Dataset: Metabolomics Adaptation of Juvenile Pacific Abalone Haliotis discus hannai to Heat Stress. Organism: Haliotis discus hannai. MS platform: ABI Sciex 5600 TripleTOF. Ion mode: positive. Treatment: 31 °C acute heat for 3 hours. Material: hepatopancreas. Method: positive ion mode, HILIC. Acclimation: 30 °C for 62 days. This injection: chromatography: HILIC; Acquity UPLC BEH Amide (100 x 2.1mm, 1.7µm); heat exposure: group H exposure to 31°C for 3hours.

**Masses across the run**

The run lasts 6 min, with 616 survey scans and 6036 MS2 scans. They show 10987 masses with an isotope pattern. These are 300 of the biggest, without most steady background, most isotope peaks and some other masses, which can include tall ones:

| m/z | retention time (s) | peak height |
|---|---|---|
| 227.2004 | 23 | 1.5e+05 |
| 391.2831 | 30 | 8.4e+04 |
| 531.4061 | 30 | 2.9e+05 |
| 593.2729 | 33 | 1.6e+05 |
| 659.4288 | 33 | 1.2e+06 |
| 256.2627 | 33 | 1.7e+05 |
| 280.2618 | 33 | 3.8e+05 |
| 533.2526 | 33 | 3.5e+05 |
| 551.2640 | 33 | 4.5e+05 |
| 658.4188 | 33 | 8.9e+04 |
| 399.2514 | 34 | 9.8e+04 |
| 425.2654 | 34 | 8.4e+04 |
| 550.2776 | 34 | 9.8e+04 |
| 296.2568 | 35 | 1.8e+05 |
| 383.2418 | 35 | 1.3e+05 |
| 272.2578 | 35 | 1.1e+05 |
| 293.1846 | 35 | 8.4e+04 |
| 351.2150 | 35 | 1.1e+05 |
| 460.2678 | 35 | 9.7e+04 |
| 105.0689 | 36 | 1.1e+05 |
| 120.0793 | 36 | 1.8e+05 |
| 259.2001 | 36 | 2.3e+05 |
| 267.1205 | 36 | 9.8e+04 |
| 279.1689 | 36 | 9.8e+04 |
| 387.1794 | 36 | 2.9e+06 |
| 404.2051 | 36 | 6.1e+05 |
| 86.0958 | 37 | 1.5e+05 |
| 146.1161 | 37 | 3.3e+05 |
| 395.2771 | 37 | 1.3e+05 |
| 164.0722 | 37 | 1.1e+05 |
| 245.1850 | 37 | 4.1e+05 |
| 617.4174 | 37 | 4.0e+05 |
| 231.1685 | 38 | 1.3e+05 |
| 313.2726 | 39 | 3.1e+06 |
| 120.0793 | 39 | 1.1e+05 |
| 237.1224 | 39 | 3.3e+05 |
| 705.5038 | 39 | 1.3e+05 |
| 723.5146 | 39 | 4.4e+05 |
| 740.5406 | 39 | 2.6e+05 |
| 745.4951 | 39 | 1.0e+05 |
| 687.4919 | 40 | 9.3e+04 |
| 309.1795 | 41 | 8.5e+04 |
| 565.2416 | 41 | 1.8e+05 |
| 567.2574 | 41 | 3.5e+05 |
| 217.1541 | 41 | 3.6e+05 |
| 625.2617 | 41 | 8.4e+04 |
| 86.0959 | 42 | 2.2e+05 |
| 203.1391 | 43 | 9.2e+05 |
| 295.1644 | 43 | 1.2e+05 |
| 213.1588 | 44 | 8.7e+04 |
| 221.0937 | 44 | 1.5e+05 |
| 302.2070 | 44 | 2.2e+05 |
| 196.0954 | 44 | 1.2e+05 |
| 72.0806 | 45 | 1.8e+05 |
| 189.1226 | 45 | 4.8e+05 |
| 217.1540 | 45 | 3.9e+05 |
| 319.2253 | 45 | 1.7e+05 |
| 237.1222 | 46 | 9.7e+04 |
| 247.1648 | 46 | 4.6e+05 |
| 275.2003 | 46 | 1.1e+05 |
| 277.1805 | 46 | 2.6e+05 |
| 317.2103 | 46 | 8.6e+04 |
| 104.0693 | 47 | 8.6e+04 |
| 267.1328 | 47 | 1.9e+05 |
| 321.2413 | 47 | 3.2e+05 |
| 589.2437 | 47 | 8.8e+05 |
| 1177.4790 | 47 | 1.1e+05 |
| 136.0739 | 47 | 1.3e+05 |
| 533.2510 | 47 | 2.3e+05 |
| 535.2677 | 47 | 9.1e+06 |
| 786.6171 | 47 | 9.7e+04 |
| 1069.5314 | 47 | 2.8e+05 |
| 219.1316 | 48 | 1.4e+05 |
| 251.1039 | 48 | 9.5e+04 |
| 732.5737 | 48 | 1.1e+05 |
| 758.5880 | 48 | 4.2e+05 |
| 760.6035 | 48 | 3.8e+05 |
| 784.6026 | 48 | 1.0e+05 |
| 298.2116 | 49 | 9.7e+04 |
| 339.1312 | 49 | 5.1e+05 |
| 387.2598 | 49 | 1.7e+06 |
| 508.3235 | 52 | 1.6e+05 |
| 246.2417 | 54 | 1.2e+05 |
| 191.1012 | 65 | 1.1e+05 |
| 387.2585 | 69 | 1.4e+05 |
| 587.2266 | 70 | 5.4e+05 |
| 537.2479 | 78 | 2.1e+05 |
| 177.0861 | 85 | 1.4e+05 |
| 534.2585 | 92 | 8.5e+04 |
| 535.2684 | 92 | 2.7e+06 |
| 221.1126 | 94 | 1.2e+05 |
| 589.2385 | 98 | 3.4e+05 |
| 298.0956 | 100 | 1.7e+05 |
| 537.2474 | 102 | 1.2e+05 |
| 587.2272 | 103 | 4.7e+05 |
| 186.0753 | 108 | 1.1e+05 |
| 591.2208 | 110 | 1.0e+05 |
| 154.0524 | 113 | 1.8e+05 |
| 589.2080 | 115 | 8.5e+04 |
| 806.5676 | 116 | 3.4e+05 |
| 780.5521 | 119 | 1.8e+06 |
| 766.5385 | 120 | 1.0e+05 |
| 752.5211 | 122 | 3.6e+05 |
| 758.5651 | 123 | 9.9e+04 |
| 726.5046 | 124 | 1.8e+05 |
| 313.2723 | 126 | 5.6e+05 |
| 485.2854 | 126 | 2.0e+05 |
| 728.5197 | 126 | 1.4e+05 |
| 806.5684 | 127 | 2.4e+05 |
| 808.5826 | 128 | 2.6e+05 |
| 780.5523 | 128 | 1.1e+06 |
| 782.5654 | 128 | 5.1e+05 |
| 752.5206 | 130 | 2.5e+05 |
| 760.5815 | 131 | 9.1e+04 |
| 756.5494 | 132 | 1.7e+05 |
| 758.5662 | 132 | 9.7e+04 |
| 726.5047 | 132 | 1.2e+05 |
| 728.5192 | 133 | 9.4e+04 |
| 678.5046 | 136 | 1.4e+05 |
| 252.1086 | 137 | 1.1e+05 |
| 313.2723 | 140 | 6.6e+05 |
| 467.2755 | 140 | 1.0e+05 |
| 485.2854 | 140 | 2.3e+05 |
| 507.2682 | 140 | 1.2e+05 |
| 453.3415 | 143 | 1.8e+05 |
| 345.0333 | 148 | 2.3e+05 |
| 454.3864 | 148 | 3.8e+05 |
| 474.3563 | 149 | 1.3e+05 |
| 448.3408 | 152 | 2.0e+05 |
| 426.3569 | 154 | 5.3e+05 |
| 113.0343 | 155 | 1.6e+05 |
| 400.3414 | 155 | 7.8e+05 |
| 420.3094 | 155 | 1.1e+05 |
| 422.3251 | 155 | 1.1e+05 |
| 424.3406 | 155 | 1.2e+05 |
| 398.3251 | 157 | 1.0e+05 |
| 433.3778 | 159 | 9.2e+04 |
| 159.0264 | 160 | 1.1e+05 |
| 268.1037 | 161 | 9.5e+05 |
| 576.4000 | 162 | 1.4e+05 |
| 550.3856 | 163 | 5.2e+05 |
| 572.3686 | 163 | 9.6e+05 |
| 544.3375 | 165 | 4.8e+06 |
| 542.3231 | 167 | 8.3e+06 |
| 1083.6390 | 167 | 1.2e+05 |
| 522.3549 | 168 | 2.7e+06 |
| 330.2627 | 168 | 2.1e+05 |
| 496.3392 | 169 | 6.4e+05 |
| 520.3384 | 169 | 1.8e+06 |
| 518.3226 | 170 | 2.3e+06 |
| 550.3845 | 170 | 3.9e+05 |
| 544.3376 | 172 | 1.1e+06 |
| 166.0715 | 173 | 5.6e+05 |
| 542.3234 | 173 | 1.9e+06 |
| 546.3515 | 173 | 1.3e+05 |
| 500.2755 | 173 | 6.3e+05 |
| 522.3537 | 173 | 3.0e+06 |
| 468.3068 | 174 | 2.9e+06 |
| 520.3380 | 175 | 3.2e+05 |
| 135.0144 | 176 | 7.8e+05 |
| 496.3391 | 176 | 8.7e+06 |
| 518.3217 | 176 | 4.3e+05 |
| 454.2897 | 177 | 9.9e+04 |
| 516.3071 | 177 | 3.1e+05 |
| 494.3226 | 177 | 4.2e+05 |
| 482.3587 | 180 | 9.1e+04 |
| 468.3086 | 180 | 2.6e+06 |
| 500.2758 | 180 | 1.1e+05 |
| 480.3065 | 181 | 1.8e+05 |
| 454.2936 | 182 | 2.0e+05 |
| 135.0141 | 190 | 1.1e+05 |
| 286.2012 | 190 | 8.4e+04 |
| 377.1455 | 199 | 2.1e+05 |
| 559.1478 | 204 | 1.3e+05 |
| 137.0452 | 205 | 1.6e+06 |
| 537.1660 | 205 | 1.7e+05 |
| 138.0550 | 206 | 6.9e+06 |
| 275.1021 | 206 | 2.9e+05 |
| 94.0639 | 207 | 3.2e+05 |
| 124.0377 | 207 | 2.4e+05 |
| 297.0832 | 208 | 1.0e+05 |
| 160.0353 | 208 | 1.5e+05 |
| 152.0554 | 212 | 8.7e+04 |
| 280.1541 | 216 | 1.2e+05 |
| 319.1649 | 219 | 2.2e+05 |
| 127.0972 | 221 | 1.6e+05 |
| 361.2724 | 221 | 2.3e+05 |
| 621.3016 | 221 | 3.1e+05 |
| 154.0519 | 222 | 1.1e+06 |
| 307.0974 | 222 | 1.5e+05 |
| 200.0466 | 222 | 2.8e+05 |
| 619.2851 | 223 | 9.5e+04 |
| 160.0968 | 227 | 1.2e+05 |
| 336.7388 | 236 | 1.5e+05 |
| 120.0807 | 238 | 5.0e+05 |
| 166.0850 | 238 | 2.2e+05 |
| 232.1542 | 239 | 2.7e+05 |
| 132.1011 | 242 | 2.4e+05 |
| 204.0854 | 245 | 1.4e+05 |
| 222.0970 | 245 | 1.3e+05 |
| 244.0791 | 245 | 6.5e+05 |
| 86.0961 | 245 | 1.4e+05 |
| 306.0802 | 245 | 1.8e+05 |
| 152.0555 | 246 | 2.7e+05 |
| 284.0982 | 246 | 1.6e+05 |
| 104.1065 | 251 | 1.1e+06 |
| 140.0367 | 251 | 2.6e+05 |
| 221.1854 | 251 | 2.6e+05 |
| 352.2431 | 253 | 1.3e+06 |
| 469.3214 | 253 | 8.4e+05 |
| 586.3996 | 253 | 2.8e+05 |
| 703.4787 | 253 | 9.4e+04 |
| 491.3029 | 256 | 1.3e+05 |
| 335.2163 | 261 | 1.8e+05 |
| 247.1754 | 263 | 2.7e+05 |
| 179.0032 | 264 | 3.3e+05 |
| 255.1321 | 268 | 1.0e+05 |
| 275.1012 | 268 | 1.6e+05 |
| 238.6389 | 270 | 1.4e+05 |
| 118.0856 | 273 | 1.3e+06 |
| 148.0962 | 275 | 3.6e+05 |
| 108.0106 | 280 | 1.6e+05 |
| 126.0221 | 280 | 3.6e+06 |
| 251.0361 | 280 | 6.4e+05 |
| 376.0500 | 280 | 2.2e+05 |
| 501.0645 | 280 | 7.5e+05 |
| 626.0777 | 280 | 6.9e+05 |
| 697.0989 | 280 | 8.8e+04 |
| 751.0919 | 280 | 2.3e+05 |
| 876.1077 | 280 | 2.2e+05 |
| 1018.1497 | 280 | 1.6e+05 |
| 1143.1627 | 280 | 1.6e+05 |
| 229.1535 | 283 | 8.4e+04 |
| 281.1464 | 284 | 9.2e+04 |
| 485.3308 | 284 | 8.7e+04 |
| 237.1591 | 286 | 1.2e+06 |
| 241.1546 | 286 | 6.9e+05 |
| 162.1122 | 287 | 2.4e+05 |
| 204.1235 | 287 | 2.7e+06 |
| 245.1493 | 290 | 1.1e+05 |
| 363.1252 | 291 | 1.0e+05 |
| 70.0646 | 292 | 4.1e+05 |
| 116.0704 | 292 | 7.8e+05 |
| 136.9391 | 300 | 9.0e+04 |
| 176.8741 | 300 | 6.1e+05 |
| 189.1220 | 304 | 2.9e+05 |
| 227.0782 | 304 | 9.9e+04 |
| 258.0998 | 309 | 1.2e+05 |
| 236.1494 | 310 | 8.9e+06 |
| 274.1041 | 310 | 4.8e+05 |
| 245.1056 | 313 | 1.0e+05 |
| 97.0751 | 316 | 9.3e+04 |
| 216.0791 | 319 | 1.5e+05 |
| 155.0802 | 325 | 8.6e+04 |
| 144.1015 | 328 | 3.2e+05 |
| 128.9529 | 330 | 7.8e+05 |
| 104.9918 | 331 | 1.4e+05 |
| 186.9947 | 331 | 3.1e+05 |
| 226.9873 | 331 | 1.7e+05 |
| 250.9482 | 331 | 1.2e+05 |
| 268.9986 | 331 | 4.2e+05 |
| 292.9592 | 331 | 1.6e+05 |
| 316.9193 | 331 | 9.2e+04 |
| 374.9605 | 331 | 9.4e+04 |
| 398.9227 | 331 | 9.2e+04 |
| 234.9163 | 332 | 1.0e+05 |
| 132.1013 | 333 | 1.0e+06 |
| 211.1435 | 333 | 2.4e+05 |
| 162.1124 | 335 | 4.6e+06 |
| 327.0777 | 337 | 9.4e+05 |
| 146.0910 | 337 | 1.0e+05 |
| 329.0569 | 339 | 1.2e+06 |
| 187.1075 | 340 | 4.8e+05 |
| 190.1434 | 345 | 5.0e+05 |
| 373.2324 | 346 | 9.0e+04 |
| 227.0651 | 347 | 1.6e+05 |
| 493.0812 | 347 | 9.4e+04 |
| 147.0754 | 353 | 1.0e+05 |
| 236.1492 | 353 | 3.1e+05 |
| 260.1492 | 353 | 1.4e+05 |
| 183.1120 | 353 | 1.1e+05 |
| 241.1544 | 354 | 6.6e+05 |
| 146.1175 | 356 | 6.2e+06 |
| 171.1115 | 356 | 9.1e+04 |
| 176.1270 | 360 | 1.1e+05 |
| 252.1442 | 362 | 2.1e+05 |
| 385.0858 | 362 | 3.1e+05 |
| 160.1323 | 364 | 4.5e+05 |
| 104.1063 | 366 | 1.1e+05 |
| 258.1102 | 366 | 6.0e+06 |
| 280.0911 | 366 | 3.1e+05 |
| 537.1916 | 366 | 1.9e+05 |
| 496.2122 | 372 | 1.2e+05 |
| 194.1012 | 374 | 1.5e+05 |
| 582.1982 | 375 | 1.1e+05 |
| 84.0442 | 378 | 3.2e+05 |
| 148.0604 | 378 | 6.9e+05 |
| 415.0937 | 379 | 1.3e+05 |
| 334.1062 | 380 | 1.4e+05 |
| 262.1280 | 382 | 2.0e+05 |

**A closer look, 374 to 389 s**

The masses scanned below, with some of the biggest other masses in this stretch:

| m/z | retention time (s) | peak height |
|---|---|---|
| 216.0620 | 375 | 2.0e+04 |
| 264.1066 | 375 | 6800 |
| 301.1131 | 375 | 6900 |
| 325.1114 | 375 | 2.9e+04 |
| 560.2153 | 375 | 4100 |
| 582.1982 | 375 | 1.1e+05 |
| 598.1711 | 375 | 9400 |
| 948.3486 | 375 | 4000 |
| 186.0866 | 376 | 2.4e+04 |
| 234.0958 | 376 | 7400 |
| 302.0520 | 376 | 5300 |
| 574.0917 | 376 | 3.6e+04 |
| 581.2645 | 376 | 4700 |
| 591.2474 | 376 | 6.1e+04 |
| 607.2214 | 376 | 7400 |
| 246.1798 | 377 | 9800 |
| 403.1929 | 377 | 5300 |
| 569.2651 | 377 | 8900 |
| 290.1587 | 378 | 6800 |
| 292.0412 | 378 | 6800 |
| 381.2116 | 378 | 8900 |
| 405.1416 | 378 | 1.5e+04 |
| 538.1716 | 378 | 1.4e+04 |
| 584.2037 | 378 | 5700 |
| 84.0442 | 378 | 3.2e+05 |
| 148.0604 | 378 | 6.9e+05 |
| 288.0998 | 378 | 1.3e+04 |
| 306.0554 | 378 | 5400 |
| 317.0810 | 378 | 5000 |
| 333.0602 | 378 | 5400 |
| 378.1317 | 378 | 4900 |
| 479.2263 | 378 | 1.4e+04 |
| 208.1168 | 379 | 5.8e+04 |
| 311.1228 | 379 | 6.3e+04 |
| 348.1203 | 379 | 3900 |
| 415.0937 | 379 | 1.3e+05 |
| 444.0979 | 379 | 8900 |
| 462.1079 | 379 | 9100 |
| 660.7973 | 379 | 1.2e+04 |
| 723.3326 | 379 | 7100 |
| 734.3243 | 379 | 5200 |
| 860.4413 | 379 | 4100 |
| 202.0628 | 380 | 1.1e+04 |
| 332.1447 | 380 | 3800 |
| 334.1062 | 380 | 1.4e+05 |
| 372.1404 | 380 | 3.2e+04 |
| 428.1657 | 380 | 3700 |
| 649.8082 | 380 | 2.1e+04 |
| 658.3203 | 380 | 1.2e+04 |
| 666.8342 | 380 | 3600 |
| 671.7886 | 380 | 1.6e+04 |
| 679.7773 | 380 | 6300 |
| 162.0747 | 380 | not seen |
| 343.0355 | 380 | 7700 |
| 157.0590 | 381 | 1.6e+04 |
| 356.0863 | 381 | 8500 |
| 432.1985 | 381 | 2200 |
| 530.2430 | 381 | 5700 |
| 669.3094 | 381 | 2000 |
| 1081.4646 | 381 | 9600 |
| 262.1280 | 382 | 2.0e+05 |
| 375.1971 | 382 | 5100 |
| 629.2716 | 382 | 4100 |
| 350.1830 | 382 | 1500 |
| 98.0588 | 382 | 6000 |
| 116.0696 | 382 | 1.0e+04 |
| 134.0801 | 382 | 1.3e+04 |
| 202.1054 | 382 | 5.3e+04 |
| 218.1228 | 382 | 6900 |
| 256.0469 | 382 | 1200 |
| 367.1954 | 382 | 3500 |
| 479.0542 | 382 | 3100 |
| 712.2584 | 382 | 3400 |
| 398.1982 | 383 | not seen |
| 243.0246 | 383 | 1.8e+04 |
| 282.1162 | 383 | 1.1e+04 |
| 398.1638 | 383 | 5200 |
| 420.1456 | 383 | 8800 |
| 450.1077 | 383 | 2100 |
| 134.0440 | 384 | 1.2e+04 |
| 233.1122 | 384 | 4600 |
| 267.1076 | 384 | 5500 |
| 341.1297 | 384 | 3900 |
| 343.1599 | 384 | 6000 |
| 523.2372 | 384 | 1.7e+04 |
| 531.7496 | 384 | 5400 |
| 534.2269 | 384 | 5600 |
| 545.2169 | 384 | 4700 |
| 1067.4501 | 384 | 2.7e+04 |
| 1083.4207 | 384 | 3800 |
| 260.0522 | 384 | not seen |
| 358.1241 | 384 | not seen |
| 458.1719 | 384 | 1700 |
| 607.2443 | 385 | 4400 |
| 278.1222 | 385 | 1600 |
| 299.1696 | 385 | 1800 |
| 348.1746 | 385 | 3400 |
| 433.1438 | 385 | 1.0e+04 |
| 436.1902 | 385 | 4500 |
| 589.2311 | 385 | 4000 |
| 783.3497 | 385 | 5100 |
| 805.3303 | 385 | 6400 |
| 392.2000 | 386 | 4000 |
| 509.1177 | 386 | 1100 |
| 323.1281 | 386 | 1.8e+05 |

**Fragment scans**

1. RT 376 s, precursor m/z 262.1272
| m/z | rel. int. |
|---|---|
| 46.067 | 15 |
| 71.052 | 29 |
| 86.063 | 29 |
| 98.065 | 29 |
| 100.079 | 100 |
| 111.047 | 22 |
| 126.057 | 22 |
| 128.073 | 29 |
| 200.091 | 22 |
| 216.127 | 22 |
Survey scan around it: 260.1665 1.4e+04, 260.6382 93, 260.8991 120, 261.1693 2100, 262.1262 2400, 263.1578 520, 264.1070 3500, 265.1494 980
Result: Best ion formula, uncertain: C11H20NO6+. This spectrum alone may not be enough to confirm it. Some main peaks are unassigned, so the spectrum may be mixed.

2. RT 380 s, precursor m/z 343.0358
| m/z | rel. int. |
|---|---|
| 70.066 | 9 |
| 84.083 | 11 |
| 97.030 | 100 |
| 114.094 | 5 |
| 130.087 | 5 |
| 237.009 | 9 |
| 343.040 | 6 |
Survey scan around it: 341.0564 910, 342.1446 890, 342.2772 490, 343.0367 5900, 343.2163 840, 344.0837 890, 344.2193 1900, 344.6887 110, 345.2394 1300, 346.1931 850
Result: Small ions: 84.083 C5H10N+, 70.066 C4H8N+. No formula scored well. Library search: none.

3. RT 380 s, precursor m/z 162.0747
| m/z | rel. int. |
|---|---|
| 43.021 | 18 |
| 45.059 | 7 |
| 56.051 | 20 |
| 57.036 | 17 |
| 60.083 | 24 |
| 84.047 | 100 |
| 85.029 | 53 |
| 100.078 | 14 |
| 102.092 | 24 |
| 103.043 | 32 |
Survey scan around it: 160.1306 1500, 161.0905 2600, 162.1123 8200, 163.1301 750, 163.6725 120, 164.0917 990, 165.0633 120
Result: No formula scored well. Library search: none.

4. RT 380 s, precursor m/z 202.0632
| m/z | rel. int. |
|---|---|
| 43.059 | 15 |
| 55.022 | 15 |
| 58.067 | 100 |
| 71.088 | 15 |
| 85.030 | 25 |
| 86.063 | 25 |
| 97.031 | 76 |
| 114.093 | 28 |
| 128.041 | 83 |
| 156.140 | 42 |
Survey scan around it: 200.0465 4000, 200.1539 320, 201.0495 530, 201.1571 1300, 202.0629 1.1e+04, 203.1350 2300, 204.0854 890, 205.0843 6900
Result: Small ions: 85.030 C4H5O2+, 71.088 C5H11+, 58.067 C3H8N+. No formula scored well. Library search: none.

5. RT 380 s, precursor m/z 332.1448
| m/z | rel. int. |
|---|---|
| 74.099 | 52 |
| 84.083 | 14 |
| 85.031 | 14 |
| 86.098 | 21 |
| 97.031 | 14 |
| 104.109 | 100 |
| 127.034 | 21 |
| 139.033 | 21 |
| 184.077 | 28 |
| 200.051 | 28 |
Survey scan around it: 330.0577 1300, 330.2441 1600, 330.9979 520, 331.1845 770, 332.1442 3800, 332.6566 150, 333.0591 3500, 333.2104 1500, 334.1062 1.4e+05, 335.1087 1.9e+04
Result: Small ions: 104.109 C5H14NO+, 86.098 C5H12N+, 84.083 C5H10N+. No formula scored well. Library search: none.

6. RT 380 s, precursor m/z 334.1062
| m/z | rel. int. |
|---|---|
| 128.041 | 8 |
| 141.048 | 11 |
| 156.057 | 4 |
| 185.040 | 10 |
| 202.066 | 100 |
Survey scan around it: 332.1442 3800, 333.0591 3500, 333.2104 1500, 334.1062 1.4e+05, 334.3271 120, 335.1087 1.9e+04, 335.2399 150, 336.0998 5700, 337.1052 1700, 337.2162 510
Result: Losses from the precursor: C5H8O4 to 202.066. Ranked ion formulas (unconfirmed): C12H20N3O6S+, score 0.54. Top candidate: [M+H]+ of C12H19N3O6S. Assuming C12H20N3O6S+: assigned product ions: 202.066 C7H12N3O2S+, 185.040 C7H9N2O2S+, 156.057 C9H6N3+, 141.048 C6H9N2S+. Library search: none.

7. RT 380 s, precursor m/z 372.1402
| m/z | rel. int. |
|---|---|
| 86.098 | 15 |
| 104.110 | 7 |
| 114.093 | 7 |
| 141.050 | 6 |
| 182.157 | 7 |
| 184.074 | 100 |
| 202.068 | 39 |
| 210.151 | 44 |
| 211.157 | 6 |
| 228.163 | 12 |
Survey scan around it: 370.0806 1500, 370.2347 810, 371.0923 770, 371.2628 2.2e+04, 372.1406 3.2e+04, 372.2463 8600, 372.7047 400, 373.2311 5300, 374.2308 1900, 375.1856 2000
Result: Small ions: 86.098 C5H12N+. Ranked ion formulas (unconfirmed): C16H26N3O3S2+, score 0.10. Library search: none.

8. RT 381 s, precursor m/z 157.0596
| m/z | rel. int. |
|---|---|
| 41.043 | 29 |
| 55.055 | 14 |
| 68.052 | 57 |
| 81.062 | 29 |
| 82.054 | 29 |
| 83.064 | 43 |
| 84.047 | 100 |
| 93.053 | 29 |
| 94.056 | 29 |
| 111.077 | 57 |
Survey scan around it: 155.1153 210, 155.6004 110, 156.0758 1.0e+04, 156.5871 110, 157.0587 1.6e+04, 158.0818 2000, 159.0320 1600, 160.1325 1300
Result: No formula scored well. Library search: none.

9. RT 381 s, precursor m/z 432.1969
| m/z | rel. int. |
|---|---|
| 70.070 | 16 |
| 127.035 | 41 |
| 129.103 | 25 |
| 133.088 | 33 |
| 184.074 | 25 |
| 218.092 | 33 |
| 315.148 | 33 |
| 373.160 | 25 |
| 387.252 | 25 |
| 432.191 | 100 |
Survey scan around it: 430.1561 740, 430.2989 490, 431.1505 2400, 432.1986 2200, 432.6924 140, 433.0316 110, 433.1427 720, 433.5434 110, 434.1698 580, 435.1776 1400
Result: No formula scored well. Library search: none.

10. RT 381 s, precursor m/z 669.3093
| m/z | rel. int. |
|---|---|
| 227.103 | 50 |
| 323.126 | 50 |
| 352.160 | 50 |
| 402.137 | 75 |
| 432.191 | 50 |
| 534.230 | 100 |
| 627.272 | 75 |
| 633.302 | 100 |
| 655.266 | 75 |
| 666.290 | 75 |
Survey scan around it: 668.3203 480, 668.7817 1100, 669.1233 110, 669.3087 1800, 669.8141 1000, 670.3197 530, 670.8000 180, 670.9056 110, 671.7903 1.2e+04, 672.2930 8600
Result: Losses from the precursor: C3H6 to 627.272. No formula scored well. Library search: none.

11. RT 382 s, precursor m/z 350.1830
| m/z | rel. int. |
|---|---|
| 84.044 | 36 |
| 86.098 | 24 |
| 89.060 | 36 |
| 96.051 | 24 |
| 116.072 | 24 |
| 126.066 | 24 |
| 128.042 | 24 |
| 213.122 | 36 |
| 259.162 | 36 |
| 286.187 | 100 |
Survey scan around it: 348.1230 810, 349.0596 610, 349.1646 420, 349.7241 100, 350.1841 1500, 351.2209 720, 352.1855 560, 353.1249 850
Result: Small ions: 116.072 C5H10NO2+, 89.060 C4H9O2+, 86.098 C5H12N+. No formula scored well. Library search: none.

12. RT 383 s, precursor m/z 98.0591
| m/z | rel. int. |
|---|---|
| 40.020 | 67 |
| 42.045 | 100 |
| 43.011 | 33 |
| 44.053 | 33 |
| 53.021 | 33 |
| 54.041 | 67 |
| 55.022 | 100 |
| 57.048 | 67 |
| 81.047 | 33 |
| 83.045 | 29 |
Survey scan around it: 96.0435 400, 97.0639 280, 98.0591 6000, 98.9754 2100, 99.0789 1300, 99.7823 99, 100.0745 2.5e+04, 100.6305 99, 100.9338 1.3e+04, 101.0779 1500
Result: Best ion formula, uncertain: C5H8NO+. May be an in-source fragment. Some main peaks are unassigned, so the spectrum may be mixed.

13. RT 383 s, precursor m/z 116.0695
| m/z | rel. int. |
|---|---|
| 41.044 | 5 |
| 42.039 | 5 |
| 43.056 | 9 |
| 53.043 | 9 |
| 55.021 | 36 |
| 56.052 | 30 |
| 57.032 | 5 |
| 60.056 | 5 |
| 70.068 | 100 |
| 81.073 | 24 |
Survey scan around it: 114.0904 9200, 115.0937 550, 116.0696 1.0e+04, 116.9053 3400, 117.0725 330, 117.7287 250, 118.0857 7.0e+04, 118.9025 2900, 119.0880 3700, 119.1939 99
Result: The ion is C5H10NO2+. Another ion of the same compound would help confirm this.

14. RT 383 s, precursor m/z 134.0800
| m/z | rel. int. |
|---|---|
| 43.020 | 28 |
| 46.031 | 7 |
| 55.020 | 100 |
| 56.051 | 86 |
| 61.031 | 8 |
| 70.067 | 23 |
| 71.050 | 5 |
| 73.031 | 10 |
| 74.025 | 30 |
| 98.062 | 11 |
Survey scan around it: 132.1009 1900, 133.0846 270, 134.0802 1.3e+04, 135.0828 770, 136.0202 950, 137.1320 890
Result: The ion is C5H12NO3+. Confidence 1.00. Likely class: Carboxylic acids and derivatives.
Peak formulas, by exact mass:
43.020 C2H3O+ (C3H9NO2 lost)
56.051 C3H6N+ (C2H6O3 lost)
70.067 C4H8N+ (CH2O2 + H2O lost)
71.050 C4H7O+ (CH5NO2 lost)
74.025 C2H4NO2+ (C3H8O lost)
98.062 C5H8NO+ (2 H2O lost)

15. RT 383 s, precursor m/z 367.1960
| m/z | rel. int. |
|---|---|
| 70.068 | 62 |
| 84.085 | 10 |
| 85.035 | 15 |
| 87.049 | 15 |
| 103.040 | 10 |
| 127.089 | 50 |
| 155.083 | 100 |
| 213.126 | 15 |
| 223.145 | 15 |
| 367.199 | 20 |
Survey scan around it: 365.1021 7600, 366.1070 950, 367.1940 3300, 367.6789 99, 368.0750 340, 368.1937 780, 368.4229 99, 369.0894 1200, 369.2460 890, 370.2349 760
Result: Best ion formula, uncertain: C17H27N4O5+. This spectrum alone may not be enough to confirm it.

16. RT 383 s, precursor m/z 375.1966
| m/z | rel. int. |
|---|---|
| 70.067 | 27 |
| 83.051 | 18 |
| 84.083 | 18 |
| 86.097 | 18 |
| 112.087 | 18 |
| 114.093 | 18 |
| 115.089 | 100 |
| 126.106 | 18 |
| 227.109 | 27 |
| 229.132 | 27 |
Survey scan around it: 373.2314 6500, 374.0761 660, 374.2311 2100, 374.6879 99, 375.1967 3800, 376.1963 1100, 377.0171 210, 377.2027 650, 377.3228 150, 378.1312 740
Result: Small ions: 115.089 C5H11N2O+, 86.097 C5H12N+, 84.083 C5H10N+, 83.051 C5H7O+, 70.067 C4H8N+. No formula scored well. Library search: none.

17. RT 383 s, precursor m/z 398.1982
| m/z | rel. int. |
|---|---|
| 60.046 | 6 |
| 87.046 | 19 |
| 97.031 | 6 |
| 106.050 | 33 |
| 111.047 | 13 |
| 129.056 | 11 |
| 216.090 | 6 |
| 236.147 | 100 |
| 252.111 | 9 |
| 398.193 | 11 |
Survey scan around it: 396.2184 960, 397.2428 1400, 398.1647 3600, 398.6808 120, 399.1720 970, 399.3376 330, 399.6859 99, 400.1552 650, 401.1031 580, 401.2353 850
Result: Losses from the precursor: C6H10O5 to 236.147. Small ions: 106.050 C3H8NO3+. No formula scored well. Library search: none.

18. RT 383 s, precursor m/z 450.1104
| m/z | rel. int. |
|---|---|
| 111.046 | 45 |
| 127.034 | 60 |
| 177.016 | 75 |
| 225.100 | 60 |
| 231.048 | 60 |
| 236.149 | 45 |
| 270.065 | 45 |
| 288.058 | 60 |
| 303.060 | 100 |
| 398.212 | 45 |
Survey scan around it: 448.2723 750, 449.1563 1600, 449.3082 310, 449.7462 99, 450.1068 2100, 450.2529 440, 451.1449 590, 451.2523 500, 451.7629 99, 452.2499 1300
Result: Losses from the precursor: C6H10O5 to 288.058. No formula scored well. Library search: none.

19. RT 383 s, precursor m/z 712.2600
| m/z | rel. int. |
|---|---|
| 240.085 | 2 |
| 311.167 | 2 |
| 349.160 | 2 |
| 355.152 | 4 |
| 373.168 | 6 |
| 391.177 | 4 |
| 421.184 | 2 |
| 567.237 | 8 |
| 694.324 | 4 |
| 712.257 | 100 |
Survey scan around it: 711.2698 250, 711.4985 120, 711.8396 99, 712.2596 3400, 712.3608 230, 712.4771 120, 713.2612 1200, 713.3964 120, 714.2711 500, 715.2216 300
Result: Ranked ion formulas (unconfirmed): C36H42NO14+, score 0.16. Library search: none.

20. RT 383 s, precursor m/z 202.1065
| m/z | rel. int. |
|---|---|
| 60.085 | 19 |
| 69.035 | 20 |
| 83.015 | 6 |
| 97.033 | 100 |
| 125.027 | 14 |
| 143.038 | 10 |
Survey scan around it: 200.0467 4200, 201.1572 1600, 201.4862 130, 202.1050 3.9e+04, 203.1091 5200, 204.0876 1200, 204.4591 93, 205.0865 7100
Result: Best ion formula, uncertain: C9H16NO4+. Some main peaks are unassigned, so the spectrum may be mixed.

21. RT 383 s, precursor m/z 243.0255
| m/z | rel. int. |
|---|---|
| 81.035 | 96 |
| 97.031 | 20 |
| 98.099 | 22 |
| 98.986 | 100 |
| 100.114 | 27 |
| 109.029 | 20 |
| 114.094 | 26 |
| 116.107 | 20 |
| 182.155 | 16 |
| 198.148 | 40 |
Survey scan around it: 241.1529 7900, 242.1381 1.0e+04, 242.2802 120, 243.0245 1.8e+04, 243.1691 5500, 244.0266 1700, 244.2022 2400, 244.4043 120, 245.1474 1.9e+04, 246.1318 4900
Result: Best ion formula, uncertain: C6H12O8P+. Confidence 0.86.
Peak formulas, by exact mass:
81.035 C5H5O+
98.986 H4O4P+ (C6H8O4 lost)
109.029 C6H5O2+

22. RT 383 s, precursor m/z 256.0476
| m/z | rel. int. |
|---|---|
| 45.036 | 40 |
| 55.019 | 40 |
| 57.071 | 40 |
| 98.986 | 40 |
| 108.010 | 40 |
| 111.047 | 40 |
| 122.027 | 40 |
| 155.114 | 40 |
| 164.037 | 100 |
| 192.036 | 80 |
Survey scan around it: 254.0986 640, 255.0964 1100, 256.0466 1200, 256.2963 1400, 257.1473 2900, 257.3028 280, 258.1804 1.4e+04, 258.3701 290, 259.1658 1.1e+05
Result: Small ions: 57.071 C4H9+, 55.019 C3H3O+. No formula scored well. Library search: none. The spectrum may be mixed.

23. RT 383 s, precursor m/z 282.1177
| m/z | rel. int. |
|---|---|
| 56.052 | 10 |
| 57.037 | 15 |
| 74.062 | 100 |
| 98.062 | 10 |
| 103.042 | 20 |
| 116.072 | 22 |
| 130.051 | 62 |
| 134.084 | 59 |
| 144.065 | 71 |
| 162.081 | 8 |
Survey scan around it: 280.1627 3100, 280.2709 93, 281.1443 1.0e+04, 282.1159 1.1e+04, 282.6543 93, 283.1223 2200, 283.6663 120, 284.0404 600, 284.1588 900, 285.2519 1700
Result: Small ions: 116.072 C5H10NO2+, 98.062 C5H8NO+. No formula scored well. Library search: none.

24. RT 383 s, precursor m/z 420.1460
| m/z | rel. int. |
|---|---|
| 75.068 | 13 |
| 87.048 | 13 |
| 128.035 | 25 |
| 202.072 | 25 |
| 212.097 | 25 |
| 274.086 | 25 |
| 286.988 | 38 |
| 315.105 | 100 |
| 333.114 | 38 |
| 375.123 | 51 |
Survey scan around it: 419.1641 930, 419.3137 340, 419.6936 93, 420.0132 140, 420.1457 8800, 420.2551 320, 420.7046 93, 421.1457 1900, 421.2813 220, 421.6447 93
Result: Small ions: 128.035 C5H6NO3+. No formula scored well. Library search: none.

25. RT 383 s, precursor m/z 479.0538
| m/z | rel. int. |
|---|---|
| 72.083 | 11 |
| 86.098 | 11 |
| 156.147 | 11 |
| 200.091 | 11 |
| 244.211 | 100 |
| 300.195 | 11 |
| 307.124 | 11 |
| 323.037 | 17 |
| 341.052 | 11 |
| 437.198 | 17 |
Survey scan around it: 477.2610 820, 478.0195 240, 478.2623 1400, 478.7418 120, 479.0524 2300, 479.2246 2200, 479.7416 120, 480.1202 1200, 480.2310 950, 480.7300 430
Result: Small ions: 86.098 C5H12N+, 72.083 C4H10N+. No formula scored well. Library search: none. The spectrum may be mixed.

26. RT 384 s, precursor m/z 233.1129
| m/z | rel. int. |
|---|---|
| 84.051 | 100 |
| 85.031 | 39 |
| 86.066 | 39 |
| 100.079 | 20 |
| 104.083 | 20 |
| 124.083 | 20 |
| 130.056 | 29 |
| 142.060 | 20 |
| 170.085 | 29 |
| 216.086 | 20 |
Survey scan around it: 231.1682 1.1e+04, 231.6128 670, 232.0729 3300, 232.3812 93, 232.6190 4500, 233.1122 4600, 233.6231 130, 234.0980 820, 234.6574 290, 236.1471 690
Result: Best ion formula, uncertain: C9H17N2O5+. Some main peaks are unassigned, so the spectrum may be mixed. The spectrum may be mixed.

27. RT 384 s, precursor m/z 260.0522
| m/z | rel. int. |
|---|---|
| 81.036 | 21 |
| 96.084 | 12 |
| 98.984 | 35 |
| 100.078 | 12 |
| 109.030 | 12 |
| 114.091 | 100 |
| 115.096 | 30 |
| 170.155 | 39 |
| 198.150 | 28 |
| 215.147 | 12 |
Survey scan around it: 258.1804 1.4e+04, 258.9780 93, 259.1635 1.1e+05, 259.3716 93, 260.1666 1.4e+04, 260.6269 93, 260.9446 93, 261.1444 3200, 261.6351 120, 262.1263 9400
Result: C6H15NO8P+; most likely C6H14NO8P as [M+H]+. No structure assigned.

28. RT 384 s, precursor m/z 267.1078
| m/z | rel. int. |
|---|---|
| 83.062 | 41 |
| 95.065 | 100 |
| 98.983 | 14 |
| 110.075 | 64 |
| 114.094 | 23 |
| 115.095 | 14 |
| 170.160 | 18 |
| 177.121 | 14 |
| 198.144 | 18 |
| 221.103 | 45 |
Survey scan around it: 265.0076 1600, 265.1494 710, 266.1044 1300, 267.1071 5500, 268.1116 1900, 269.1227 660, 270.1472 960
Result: Losses from the precursor: CH2O2 to 221.103. Small ions: 83.062 C4H7N2+. No formula scored well. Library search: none.

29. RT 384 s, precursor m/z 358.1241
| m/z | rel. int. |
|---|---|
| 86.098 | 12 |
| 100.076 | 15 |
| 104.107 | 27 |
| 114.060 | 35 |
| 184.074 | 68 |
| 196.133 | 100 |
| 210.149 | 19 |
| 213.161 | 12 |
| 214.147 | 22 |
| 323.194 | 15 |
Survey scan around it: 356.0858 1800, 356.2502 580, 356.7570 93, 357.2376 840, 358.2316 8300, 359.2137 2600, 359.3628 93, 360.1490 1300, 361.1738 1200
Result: Small ions: 104.107 C5H14NO+, 86.098 C5H12N+. No formula scored well. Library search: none.

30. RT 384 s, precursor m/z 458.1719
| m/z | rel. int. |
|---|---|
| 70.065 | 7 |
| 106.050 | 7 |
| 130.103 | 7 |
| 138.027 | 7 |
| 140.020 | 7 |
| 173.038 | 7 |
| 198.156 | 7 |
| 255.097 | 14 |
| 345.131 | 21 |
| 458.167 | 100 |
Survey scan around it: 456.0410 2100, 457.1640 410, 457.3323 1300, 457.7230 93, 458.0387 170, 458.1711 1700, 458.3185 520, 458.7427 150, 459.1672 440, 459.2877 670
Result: Losses from the precursor: C8H13NO5 to 255.097. Small ions: 106.050 C3H8NO3+, 70.065 C4H8N+. No formula scored well. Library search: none.

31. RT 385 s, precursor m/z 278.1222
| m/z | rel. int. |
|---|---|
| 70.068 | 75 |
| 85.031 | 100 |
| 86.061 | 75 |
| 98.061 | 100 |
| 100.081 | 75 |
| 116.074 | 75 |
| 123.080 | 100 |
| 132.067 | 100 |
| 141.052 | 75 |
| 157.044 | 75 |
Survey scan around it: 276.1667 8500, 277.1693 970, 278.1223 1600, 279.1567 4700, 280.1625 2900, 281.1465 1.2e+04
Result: Best ion formula, uncertain: C11H20NO7+. Some main peaks are unassigned, so the spectrum may be mixed.

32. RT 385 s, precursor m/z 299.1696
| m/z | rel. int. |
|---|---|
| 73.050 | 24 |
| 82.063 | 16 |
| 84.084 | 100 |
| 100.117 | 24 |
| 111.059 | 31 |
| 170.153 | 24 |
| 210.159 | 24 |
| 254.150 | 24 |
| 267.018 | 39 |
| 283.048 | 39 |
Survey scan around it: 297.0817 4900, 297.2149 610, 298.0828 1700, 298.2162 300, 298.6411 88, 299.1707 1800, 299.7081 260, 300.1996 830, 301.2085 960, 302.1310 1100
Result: Losses from the precursor: CH3NO to 254.150. No formula scored well. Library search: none.

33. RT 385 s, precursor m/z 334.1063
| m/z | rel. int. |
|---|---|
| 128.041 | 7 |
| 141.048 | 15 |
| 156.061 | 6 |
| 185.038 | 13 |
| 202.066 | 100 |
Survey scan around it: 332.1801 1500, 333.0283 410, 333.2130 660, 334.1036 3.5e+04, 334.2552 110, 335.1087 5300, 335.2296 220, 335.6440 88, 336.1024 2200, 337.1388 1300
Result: Losses from the precursor: C5H8O4 to 202.066. Ranked ion formulas (unconfirmed): C12H20N3O6S+, score 0.45. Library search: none.

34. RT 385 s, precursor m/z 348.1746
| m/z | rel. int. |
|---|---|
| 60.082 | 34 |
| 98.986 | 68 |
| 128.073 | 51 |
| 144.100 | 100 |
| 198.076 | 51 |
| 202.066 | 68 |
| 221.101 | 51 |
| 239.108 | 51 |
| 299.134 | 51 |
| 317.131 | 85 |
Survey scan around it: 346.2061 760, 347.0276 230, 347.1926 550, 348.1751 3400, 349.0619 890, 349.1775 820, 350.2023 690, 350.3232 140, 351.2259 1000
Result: Small ions: 60.082 C3H10N+. No formula scored well. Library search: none.

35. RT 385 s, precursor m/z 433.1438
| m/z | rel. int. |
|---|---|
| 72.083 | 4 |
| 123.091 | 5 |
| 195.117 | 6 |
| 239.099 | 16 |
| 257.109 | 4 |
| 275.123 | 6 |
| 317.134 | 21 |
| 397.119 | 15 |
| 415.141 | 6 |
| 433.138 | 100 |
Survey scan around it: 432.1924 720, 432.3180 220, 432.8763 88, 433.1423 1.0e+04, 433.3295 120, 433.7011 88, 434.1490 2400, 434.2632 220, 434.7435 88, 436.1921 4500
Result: Losses from the precursor: H2O to 415.141. Small ions: 72.083 C4H10N+. No formula scored well. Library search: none.

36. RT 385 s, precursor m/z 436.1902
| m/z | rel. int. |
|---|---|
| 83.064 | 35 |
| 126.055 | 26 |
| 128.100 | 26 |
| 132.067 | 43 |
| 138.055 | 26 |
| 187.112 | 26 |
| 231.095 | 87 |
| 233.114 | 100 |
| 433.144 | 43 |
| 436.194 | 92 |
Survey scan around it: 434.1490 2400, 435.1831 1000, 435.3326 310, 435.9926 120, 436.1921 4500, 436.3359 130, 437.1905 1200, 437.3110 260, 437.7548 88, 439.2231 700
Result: Losses from the precursor: C8H13NO5 to 233.114. No formula scored well. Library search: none.

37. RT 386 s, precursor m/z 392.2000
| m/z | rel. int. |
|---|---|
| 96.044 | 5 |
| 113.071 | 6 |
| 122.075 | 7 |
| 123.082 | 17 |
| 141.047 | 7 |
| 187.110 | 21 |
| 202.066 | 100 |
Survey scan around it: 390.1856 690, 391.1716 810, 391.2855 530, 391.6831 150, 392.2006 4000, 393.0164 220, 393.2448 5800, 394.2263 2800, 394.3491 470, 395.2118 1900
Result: Ranked ion formulas (unconfirmed): C20H30N3O3S+, score 0.14. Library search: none.

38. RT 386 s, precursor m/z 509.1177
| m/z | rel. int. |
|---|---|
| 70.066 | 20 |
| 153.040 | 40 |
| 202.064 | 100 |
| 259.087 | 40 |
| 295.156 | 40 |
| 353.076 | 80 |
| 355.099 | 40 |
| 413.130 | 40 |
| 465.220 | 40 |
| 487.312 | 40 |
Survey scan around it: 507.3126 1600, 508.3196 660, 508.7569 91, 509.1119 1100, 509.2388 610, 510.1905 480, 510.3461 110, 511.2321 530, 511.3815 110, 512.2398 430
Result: Small ions: 70.066 C4H8N+. No formula scored well. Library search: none.

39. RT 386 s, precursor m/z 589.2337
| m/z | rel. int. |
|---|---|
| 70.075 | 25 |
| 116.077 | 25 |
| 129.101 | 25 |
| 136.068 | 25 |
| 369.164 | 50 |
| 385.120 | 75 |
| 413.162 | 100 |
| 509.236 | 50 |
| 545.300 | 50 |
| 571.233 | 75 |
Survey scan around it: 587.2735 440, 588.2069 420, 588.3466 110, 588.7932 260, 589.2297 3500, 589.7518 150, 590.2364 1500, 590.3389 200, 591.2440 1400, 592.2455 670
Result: Losses from the precursor: H2O to 571.233. No formula scored well. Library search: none.

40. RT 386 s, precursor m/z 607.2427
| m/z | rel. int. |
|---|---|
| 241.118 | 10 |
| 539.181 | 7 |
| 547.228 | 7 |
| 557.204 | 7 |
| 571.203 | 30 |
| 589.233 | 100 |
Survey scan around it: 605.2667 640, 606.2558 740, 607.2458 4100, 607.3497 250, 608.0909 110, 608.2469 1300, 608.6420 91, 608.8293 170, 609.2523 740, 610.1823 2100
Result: Ranked ion formulas (unconfirmed): C36H35N2O7+, score 0.30. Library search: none.

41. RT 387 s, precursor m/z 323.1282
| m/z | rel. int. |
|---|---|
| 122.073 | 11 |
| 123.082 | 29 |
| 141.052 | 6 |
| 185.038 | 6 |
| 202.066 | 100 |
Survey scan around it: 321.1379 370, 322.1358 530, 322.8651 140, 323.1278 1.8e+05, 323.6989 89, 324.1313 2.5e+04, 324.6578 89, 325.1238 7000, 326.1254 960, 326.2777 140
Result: Ranked ion formulas (unconfirmed): C11H24N4O3PS+, score 0.16. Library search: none.

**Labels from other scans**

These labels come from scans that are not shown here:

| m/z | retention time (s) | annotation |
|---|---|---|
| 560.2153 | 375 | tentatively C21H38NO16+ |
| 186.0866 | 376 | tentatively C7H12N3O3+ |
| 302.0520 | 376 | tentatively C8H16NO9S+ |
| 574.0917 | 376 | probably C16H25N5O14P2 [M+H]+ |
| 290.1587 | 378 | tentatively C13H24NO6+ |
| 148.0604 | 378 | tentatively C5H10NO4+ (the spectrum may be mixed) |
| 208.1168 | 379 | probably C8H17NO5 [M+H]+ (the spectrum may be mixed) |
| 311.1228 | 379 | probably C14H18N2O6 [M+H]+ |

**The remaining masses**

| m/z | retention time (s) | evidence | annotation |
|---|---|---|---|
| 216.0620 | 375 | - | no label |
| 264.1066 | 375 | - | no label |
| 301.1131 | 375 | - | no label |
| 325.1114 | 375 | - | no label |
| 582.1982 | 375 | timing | probably [M+Na]+ of the molecule that gives 560.2153 (tentatively C21H37NO16) |
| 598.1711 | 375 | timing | probably [M+K]+ of the molecule that gives 560.2153 (tentatively C21H37NO16) |
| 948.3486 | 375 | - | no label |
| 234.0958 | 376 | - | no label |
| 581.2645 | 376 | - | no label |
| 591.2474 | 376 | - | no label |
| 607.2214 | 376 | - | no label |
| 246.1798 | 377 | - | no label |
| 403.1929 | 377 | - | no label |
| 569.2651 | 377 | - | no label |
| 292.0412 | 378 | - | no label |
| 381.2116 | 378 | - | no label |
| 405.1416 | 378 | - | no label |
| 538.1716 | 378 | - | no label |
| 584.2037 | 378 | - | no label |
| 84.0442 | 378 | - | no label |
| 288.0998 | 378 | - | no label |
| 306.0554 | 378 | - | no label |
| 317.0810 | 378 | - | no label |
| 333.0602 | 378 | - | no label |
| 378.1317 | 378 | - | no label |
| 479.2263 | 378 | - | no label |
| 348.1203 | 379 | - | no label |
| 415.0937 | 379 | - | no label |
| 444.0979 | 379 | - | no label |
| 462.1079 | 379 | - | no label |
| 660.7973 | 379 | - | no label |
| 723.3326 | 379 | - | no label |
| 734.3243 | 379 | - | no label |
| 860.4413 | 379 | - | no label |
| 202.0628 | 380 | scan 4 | no label |
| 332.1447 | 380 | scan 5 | no label |
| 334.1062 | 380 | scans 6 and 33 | no label |
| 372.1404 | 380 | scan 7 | no label |
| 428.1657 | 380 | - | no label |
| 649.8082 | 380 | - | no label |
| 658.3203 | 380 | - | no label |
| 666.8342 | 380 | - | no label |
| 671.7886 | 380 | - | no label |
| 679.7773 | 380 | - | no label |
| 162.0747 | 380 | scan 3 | no label |
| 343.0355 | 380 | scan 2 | no label |
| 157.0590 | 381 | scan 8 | no label |
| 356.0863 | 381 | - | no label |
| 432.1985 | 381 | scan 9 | no label |
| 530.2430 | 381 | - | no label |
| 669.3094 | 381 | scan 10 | no label |
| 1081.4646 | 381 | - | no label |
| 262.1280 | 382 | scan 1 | tentatively C11H20NO6+ (the spectrum may be mixed) |
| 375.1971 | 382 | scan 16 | no label |
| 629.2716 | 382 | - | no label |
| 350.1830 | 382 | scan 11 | no label |
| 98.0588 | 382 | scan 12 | tentatively C5H8NO+ (the spectrum may be mixed) |
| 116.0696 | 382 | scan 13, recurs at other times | probably C5H10NO2+ (perhaps background, or a peak's tail) |
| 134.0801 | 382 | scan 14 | C5H12NO3+ |
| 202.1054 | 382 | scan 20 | tentatively C9H16NO4+ (the spectrum may be mixed) |
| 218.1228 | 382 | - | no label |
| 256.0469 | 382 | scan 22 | no label |
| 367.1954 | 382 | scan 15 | tentatively C17H27N4O5+ |
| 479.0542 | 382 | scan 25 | no label |
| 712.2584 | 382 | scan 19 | no label |
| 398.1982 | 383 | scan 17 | no label |
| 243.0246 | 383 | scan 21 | tentatively C6H12O8P+ |
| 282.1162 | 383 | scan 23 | no label |
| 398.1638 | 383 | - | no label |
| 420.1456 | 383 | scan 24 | no label |
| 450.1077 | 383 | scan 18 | no label |
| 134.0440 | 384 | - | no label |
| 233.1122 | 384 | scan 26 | tentatively C9H17N2O5+ (the spectrum may be mixed) |
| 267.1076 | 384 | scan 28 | no label |
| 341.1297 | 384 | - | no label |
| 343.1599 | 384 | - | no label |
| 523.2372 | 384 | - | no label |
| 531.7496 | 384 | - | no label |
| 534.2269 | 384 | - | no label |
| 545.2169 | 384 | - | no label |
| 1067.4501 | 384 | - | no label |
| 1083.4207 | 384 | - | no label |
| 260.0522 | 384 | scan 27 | probably C6H14NO8P [M+H]+ (not in the survey scan, so doubtful) |
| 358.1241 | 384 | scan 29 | no label |
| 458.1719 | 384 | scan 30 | no label |
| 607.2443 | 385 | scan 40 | no label |
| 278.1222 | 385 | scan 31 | tentatively C11H20NO7+ (the spectrum may be mixed) |
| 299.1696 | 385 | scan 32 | no label |
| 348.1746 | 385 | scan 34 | no label |
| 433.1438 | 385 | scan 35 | no label |
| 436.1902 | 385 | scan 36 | no label |
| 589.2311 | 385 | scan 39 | no label |
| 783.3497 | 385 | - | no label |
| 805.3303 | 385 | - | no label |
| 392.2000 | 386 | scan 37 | no label |
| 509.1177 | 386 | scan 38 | no label |
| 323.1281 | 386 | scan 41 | no label |

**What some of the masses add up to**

- At 375 s, 3 masses probably come from one molecule, C21H37NO16: 560.2153 [M+H]+, 582.1982 [M+Na]+ and 598.1711 [M+K]+.